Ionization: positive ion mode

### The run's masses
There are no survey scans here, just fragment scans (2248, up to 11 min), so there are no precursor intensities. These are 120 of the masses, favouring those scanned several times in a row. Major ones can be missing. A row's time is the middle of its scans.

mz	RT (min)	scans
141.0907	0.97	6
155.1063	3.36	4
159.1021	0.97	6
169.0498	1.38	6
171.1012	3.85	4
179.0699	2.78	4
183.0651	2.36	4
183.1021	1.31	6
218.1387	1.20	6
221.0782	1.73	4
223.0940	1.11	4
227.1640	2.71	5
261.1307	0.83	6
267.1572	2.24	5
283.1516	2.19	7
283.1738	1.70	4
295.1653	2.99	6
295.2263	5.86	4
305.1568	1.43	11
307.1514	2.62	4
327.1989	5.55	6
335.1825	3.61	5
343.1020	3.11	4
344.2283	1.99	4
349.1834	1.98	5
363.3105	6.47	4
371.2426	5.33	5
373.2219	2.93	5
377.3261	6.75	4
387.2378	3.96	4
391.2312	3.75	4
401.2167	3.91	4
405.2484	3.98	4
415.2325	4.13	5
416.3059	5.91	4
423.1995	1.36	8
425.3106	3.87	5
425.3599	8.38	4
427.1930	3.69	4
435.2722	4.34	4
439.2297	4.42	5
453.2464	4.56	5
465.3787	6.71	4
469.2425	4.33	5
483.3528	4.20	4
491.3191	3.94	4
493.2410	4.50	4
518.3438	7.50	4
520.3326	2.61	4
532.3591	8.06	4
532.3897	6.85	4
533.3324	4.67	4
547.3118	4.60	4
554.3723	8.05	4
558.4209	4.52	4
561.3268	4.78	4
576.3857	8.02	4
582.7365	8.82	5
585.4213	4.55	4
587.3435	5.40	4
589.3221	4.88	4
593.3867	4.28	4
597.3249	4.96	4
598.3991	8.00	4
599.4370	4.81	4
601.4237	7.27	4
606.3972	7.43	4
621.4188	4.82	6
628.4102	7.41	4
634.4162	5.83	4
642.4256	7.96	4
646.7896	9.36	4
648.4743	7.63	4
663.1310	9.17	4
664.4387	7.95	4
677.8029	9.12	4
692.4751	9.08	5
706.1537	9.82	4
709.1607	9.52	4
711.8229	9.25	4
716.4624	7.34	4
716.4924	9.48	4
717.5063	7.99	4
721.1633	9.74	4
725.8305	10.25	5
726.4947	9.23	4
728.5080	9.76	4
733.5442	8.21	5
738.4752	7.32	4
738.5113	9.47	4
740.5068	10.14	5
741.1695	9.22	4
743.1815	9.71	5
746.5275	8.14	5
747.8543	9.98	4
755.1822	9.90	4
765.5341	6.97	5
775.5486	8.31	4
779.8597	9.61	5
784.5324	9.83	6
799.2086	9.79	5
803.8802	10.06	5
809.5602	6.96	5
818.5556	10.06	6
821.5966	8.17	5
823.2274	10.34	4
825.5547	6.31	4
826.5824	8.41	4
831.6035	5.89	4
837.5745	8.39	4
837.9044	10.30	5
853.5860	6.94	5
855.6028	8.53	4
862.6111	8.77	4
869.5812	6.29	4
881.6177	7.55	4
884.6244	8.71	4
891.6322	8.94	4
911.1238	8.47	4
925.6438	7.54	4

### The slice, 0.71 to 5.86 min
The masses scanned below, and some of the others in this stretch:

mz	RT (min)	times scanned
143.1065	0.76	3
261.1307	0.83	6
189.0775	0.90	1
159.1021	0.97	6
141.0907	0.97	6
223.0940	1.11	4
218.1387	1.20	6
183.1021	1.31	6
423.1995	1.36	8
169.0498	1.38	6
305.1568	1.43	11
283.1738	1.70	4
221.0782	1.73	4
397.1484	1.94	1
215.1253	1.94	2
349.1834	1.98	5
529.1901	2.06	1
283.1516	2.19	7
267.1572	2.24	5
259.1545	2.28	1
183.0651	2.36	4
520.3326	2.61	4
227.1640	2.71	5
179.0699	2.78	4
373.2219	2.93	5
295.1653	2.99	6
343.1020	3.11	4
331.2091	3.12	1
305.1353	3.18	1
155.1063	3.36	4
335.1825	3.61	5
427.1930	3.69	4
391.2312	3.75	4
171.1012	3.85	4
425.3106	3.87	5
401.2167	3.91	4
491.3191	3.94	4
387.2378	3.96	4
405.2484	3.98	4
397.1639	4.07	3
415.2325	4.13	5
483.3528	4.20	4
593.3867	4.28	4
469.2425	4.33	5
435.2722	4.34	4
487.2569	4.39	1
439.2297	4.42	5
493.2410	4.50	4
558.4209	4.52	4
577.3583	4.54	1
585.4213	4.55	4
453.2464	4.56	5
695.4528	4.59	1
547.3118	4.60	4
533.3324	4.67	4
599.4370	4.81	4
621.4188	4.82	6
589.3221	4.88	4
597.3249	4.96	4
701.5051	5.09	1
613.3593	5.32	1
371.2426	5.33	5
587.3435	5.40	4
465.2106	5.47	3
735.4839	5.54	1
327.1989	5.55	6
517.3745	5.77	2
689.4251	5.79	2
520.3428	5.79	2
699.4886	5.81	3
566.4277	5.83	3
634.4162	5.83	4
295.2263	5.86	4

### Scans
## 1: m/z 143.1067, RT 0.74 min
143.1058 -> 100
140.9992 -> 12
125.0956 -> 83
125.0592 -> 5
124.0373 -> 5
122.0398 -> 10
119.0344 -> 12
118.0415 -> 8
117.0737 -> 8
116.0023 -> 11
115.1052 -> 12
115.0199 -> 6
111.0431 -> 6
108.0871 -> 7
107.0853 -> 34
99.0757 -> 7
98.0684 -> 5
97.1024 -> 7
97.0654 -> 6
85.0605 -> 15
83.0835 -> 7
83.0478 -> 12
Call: Likely formula C8H14O2 ([M+H]+, ion C8H15O2+). Confidence 0.76.
Structure candidates for C8H14O2 [M+H]+, most likely first: gamma-Octanolactone, CCCCC1CCC(=O)O1 0.13; 4-butyloxolan-2-one, CCCCC1COC(=O)C1 0.07; 3,4-diethyloxolan-2-one, CCC1COC(=O)C1CC 0.06; other 0.74
Peaks: 143.1058 precursor; 125.0956 C8H13O+ loss of H2O; 107.0853 C8H11+ loss of 2 H2O; 97.0654 C6H9O+ loss of C2H6O

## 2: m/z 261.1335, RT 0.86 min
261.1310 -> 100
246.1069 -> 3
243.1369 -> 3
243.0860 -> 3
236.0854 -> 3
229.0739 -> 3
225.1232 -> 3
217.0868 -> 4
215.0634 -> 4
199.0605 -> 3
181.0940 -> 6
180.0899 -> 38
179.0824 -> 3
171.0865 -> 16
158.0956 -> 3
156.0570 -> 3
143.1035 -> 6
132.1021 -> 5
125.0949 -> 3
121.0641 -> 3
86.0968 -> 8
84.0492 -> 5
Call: Small ions: 158.0956 C11H12N+, 132.1021 C6H14NO2+, 86.0968 C5H12N+.

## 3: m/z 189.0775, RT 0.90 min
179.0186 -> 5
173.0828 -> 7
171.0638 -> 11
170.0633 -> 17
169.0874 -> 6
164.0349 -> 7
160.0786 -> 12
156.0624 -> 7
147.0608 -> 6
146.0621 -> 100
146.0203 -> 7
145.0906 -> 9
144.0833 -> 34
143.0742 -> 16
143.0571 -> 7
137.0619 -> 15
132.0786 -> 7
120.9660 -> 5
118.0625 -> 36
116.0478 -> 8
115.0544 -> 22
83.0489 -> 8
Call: Small ions: 115.0544 C9H7+, 83.0489 C5H7O+.

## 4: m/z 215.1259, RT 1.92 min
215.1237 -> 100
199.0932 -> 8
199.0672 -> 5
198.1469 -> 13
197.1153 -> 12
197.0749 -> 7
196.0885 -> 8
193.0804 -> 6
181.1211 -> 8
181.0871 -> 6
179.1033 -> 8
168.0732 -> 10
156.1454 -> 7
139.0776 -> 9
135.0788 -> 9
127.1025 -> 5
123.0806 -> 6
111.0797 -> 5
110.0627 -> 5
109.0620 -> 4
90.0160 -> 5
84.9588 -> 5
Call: Precursor loses H2O to 197.1153, 2 H2O to 179.1033.

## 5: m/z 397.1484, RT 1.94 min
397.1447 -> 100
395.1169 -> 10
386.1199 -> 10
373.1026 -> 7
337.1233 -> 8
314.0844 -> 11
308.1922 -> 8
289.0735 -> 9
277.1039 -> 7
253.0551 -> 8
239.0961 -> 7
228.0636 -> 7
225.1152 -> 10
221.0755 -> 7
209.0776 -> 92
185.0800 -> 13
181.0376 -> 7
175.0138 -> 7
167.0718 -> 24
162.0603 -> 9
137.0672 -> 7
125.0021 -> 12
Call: Best ion formula, uncertain: C17H26NaO9+. This scan alone may not settle the call. Confidence 0.71.
Peaks: 397.1447 precursor; 277.1039 C13H18NaO5+; 253.0551 C8H13O9+; 209.0776 C9H14NaO4+; 185.0800 C9H13O4+

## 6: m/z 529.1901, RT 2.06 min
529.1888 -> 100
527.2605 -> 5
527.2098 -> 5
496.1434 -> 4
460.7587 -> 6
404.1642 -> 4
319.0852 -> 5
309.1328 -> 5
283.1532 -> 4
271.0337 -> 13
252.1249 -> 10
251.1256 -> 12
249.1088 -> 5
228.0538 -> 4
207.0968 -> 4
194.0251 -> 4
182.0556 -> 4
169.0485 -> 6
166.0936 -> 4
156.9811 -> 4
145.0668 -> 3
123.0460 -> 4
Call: Ranked ion formulas (unconfirmed): C27H28F3N4O2S+, score 0.14.

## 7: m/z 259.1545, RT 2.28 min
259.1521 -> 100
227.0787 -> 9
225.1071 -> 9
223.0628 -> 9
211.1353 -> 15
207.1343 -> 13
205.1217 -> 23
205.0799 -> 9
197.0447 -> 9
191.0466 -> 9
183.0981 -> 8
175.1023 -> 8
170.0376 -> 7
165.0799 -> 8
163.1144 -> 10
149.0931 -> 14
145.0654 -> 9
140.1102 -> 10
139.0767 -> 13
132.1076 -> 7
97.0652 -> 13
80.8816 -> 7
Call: Best ion formula, uncertain: C13H23O5+. This scan alone may not settle the call.

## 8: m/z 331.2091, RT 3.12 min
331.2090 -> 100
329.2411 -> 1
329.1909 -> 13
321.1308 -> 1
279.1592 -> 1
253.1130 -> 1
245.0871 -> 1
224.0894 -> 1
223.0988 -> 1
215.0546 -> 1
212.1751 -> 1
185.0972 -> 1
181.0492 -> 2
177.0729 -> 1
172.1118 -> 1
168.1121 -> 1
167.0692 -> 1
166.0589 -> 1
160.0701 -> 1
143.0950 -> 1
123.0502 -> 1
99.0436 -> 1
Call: Not annotated.

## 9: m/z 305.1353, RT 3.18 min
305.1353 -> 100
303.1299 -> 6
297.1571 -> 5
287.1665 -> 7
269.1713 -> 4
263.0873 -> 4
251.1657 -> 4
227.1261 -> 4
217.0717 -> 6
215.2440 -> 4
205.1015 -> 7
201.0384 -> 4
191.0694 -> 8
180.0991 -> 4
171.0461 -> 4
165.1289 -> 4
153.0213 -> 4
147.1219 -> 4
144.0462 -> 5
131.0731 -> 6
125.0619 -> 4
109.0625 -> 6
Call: Best ion formula, uncertain: C15H22NaO5+.

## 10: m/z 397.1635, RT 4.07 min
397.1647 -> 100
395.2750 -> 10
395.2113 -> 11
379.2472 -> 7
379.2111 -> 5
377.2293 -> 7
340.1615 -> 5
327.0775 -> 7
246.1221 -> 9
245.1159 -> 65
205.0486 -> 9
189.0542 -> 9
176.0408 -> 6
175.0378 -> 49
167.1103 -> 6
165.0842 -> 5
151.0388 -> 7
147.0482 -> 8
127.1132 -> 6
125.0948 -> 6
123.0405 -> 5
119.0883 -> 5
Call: Best ion formula, uncertain: C23H25O6+. This scan alone may not settle the call. Confidence 0.80.
Peaks: 397.1647 precursor; 245.1159 C15H17O3+; 205.0486 C11H9O4+; 189.0542 C11H9O3+; 175.0378 C10H7O3+; 151.0388 C8H7O3+; 125.0948 C8H13O+

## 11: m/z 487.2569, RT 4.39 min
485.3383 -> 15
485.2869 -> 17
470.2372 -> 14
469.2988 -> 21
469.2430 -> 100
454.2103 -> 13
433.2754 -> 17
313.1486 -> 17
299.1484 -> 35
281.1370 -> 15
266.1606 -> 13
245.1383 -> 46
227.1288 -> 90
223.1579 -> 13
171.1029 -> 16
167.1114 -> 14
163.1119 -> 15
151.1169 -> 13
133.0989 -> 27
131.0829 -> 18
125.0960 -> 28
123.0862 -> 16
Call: Small ions: 163.1119 C11H15O+, 125.0960 C8H13O+.

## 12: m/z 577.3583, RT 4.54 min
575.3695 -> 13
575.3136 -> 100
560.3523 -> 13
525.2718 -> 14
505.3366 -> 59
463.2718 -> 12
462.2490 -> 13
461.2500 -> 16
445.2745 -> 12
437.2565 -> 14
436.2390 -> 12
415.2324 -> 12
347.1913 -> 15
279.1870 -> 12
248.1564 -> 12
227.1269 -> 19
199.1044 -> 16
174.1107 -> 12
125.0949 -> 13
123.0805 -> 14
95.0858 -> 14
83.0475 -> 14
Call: Small ions: 123.0805 C8H11O+, 95.0858 C7H11+.

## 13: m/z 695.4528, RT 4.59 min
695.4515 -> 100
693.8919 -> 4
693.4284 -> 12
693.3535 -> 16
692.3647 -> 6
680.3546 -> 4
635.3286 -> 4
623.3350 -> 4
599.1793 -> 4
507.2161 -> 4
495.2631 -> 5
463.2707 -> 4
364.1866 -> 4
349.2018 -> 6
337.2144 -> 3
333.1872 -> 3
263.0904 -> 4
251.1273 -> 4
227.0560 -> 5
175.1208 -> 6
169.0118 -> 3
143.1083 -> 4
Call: Unassigned.

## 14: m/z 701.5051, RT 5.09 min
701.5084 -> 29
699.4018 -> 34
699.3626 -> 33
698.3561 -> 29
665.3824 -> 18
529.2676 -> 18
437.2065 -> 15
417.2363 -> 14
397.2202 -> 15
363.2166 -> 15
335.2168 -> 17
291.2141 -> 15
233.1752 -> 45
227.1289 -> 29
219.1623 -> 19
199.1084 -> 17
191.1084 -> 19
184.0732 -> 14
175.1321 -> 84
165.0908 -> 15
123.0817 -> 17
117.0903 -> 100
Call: Not annotated.

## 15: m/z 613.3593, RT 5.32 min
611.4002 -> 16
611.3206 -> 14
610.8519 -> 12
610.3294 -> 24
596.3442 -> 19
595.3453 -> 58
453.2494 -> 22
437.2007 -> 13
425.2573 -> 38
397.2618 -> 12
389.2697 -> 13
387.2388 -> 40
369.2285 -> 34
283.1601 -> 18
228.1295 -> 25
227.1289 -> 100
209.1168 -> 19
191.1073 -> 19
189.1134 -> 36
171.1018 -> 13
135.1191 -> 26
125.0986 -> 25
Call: Small ions: 171.1018 C9H15O3+.

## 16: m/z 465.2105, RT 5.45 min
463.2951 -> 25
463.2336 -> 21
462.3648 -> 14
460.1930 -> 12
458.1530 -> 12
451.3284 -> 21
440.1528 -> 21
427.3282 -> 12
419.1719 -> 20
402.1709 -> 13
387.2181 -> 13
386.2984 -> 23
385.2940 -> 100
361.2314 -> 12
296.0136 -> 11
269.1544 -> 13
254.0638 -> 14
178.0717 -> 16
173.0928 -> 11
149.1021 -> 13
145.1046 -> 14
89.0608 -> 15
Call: No confident match or formula.

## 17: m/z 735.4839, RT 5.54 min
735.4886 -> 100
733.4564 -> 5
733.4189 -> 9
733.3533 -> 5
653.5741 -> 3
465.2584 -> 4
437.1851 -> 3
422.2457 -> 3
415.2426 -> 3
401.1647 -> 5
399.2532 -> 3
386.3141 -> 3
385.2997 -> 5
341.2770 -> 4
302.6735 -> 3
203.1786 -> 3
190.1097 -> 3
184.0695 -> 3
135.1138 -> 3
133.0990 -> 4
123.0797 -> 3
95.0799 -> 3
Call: No confident match or formula.

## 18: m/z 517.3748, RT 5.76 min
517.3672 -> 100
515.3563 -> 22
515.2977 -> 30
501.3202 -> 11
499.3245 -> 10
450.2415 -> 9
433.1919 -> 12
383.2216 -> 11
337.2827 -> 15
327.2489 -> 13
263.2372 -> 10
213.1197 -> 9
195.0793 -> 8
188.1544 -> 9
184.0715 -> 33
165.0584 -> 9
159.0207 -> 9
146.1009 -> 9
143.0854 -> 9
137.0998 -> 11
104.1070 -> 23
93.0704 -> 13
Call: Small ions: 143.0854 C11H11+, 104.1070 C5H14NO+.

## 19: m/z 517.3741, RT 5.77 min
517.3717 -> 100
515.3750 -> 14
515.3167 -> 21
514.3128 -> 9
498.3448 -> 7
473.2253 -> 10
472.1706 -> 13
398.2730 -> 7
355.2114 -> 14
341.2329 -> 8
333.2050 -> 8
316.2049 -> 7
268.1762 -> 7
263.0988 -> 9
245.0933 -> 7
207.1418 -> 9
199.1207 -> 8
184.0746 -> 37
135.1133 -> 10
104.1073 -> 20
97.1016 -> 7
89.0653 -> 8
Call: Small ions: 104.1073 C5H14NO+, 97.1016 C7H13+.

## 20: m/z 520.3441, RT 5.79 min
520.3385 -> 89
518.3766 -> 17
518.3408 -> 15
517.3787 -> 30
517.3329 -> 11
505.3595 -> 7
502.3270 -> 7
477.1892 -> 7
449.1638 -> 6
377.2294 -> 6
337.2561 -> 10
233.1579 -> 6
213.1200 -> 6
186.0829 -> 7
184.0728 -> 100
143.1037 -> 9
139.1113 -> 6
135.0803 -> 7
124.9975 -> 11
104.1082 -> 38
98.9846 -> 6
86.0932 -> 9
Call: Small ions: 139.1113 C9H15O+, 135.0803 C9H11O+.

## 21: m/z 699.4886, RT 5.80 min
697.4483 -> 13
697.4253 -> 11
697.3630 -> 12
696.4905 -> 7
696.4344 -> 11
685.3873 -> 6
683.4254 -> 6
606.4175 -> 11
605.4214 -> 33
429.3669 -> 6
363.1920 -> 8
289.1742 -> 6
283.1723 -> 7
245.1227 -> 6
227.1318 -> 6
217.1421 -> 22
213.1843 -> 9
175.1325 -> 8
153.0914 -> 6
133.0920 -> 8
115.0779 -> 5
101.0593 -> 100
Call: Best ion formula, uncertain: C35H71O13+. This scan alone may not settle the call. Confidence 0.83.
Peaks: 217.1421 C11H21O4+; 213.1843 C13H25O2+; 175.1325 C9H19O3+; 153.0914 C9H13O2+; 101.0593 C5H9O2+

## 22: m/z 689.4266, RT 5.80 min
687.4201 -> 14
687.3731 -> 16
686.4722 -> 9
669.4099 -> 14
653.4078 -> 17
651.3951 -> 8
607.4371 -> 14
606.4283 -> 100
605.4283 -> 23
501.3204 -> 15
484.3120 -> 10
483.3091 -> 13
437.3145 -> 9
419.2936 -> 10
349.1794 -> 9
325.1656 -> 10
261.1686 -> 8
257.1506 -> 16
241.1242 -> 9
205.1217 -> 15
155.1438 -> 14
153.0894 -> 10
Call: Best ion formula, uncertain: C39H61O10+. This scan alone may not settle the call.

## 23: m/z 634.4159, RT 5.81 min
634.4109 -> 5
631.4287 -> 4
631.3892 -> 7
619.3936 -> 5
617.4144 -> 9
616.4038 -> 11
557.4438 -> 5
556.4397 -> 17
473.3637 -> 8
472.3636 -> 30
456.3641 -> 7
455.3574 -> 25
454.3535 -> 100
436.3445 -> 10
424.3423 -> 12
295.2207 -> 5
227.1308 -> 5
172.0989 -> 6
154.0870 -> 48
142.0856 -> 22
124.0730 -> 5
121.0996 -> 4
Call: Best ion formula, uncertain: C31H57N5NaO7+. This ion alone may not settle the call. Confidence 0.75.
Peaks: 634.4109 precursor; 616.4038 C31H55N5NaO6+ loss of H2O; 454.3535 C26H48NO5+; 436.3445 C29H44N2O+•; 424.3423 C25H46NO4+; 142.0856 C7H12NO2+; 124.0730 C5H11NNaO+

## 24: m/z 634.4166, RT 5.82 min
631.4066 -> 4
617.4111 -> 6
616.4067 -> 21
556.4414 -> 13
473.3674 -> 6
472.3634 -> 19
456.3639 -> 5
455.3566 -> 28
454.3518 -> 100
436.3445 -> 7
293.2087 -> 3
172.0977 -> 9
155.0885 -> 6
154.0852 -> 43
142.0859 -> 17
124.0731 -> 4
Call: Precursor loses H2O to 616.4067, C6H10O5 to 472.3634, C6H12O6 to 454.3518. Small ions: 142.0859 C7H12NO2+.

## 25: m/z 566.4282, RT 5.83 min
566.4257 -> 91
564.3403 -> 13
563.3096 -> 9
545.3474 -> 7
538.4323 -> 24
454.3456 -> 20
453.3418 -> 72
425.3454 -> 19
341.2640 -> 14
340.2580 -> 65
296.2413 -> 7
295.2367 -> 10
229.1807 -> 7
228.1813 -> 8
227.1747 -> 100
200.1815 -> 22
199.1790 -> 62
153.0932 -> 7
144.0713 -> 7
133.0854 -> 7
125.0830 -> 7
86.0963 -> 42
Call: Likely formula C30H55N5O5 ([M+H]+, ion C30H56N5O5+). Confidence 0.94. Class: Carboxylic acids and derivatives.
Structure candidates for C30H55N5O5 [M+H]+, most likely first: CC(C)CC1NC(=O)C(CC(C)C)NC(=O)C(CC(C)C)NC(=O)C(CC(C)C)NC(=O)C(CC(C)C)NC1=O 0.19; Viscumamide, CCC(C)C1NC(=O)C(CC(C)C)NC(=O)C(C(C)CC)NC(=O)C(CC(C)C)NC(=O)C(CC(C)C)NC1=O 0.13; Clavatustide C, CCC(C)C1NC(=O)C(CC(C)C)NC(=O)C(CC(C)C)NC(=O)C(CC(C)C)NC(=O)C(C(C)CC)NC1=O 0.07; Cyclo-(L-Ile-Leu-Leu-Leu-Leu), CCC(C)C1NC(=O)C(CC(C)C)NC(=O)C(CC(C)C)NC(=O)C(CC(C)C)NC(=O)C(CC(C)C)NC1=O 0.07; other 0.54
Peaks: 566.4257 precursor; 538.4323 C29H56N5O4+ loss of CO; 453.3418 C24H45N4O4+; 340.2580 C18H34N3O3+; 295.2367 C17H31N2O2+; 228.1813 C10H22N5O+; 227.1747 C12H23N2O2+; 86.0963 C5H12N+

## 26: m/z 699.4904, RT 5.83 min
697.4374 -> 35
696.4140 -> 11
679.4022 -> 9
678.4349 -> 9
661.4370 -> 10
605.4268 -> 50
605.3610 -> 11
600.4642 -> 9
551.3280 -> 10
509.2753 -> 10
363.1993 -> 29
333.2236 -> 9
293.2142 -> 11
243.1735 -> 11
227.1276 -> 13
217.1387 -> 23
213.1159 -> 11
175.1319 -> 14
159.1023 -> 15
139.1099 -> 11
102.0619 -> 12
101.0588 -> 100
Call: Best ion formula, uncertain: C35H71O13+. This scan alone may not settle the call. Confidence 0.81.
Peaks: 605.4268 C32H61O10+; 363.1993 C17H31O8+; 243.1735 C17H23O+; 227.1276 C12H19O4+; 175.1319 C9H19O3+; 101.0588 C5H9O2+

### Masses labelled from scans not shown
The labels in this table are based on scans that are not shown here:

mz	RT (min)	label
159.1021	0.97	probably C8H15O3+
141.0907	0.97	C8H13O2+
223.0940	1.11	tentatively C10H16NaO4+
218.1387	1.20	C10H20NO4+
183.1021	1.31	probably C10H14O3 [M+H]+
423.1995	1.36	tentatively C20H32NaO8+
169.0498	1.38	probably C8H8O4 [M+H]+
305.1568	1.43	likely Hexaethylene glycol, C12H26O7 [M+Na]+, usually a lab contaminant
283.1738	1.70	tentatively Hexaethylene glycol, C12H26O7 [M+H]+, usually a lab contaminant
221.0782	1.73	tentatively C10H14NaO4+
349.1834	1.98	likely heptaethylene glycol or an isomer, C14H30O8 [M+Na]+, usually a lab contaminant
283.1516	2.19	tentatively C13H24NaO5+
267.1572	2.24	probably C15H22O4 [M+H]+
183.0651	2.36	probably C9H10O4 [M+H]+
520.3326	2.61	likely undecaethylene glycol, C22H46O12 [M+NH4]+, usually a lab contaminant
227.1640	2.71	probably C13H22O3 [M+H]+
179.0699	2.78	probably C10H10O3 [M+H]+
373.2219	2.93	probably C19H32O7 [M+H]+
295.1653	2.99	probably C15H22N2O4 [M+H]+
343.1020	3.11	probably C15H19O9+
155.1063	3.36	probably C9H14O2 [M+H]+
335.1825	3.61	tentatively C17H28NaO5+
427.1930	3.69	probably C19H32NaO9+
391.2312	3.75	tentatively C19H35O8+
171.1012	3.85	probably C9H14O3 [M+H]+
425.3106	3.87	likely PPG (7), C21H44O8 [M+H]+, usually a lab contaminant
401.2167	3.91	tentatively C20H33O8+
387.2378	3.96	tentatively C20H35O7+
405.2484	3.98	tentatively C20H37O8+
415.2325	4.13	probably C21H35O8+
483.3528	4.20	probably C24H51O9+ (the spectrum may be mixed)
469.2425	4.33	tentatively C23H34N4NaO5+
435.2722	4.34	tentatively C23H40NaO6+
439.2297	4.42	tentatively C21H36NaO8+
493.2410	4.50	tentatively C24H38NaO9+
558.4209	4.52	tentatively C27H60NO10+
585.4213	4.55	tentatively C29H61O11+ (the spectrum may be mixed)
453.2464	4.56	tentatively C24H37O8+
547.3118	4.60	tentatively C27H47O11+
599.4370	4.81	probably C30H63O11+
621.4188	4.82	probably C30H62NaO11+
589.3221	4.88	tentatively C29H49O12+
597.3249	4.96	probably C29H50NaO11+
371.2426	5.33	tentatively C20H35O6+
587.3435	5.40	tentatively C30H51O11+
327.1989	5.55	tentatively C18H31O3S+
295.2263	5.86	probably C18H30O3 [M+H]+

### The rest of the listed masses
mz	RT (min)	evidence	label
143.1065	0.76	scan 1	probably C8H14O2 [M+H]+
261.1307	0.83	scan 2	unassigned
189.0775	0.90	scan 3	unassigned
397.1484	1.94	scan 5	tentatively C17H26NaO9+
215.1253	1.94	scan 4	unassigned
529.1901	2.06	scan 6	unassigned
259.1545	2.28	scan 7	tentatively C13H23O5+
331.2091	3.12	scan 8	unassigned
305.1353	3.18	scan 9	tentatively C15H22NaO5+
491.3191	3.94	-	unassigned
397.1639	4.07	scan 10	tentatively C23H25O6+
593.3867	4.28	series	likely a PEG-type polymer or detergent, one of a series with steps of C2H4O
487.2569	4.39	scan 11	unassigned
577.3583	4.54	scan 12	unassigned
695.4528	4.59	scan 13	unassigned
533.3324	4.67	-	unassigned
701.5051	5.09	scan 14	unassigned
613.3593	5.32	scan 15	unassigned
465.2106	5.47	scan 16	unassigned
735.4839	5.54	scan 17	unassigned
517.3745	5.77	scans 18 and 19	unassigned
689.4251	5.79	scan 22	tentatively C39H61O10+
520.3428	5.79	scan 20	unassigned
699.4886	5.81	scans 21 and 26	tentatively C35H71O13+
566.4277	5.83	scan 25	probably C30H55N5O5 [M+H]+
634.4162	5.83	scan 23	tentatively C31H57N5NaO7+